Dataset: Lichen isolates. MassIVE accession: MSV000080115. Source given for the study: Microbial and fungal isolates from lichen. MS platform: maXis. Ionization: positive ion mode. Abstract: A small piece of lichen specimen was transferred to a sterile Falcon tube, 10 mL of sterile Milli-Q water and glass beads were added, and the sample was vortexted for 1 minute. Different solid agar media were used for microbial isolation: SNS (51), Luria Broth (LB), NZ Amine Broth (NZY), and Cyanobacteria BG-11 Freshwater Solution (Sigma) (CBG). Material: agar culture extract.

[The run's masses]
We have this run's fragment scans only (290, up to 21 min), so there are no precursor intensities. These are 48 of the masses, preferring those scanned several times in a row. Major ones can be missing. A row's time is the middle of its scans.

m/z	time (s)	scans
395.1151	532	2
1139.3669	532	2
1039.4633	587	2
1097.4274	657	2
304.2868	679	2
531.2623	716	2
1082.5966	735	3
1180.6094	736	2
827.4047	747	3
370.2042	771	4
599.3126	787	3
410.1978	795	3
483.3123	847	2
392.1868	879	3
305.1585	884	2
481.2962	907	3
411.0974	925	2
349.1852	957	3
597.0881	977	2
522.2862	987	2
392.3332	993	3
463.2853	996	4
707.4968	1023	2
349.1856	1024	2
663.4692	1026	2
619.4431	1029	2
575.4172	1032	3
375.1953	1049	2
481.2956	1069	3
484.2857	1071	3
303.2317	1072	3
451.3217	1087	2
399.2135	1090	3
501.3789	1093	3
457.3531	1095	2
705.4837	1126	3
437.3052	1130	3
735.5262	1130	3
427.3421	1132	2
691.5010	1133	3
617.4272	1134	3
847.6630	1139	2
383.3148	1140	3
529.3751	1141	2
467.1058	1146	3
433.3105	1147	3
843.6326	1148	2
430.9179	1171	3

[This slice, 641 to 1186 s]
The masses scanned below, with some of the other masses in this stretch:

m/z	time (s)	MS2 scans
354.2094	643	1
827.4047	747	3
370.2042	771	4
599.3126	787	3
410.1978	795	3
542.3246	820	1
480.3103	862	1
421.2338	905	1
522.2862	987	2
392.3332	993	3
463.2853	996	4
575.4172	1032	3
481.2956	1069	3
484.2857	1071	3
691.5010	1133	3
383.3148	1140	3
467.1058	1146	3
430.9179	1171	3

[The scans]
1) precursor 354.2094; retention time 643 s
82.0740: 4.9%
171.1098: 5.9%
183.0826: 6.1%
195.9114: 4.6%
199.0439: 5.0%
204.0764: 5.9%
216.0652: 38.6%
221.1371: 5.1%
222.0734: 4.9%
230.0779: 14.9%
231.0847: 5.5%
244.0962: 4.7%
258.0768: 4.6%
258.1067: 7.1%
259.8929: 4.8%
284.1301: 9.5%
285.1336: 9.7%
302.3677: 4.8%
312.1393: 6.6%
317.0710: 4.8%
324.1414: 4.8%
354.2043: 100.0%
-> Ion formula probably C22H28NO3+.

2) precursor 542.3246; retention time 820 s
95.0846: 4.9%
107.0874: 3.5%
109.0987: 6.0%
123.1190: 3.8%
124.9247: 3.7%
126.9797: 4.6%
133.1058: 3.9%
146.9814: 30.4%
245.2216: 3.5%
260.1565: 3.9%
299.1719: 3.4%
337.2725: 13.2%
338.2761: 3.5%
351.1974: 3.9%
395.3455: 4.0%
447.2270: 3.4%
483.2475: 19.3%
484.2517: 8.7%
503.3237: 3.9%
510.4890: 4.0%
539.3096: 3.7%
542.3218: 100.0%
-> Ion formula probably C26H50NNaO7P+. This ion alone may not settle the call.

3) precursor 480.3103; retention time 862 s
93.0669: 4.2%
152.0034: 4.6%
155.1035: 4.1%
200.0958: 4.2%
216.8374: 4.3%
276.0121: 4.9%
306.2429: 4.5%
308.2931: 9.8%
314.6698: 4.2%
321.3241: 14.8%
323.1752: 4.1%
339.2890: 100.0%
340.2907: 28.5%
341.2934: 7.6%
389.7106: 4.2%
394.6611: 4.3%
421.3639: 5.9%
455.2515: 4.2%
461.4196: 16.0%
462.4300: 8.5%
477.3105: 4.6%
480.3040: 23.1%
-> Ion formula probably C23H47NO7P+.
Assigned peaks: m/z 480.3040 C23H47NO7P+ precursor; m/z 339.2890 C21H39O3+

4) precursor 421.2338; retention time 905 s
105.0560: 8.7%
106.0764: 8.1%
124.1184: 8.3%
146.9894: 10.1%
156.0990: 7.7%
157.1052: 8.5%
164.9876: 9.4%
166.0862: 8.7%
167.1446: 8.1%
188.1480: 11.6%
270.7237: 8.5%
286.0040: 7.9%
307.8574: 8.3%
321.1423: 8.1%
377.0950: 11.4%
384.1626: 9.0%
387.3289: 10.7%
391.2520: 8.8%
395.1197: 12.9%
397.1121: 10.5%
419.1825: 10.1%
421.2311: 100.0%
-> Ion formula probably C18H39NaO7P+. A better scan would help confirm this.

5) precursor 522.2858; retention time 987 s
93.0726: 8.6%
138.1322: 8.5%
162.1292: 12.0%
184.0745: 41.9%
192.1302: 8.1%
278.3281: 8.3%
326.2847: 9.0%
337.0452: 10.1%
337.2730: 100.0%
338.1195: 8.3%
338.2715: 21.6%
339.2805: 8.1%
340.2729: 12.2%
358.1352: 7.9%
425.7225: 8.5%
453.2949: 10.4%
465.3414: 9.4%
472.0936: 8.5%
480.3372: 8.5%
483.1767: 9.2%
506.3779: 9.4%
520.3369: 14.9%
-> Ion formula probably C24H45NO9P+.

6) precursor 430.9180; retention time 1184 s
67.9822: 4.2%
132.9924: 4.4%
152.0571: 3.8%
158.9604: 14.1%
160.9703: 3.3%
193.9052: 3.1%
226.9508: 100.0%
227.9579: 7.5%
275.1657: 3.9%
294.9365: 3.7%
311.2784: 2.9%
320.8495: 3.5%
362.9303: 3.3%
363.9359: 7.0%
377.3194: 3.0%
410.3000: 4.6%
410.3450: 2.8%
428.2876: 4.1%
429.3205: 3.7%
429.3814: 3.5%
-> Likely inorganic or metal-containing ion.

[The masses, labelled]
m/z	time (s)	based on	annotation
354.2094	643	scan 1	tentatively C22H28NO3+
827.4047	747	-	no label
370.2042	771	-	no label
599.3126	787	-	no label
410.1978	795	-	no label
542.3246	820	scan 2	tentatively C26H50NNaO7P+
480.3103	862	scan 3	tentatively C23H47NO7P+
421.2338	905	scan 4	tentatively C18H39NaO7P+
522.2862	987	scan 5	tentatively C24H45NO9P+
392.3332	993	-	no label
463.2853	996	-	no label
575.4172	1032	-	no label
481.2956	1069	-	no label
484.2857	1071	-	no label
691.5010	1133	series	likely a PEG-type polymer or detergent, in a series 44.026 Da apart in neutral mass
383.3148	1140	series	likely a PEG-type polymer or detergent, in a series 44.026 Da apart in neutral mass
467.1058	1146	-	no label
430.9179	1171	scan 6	probably an inorganic or metal-containing ion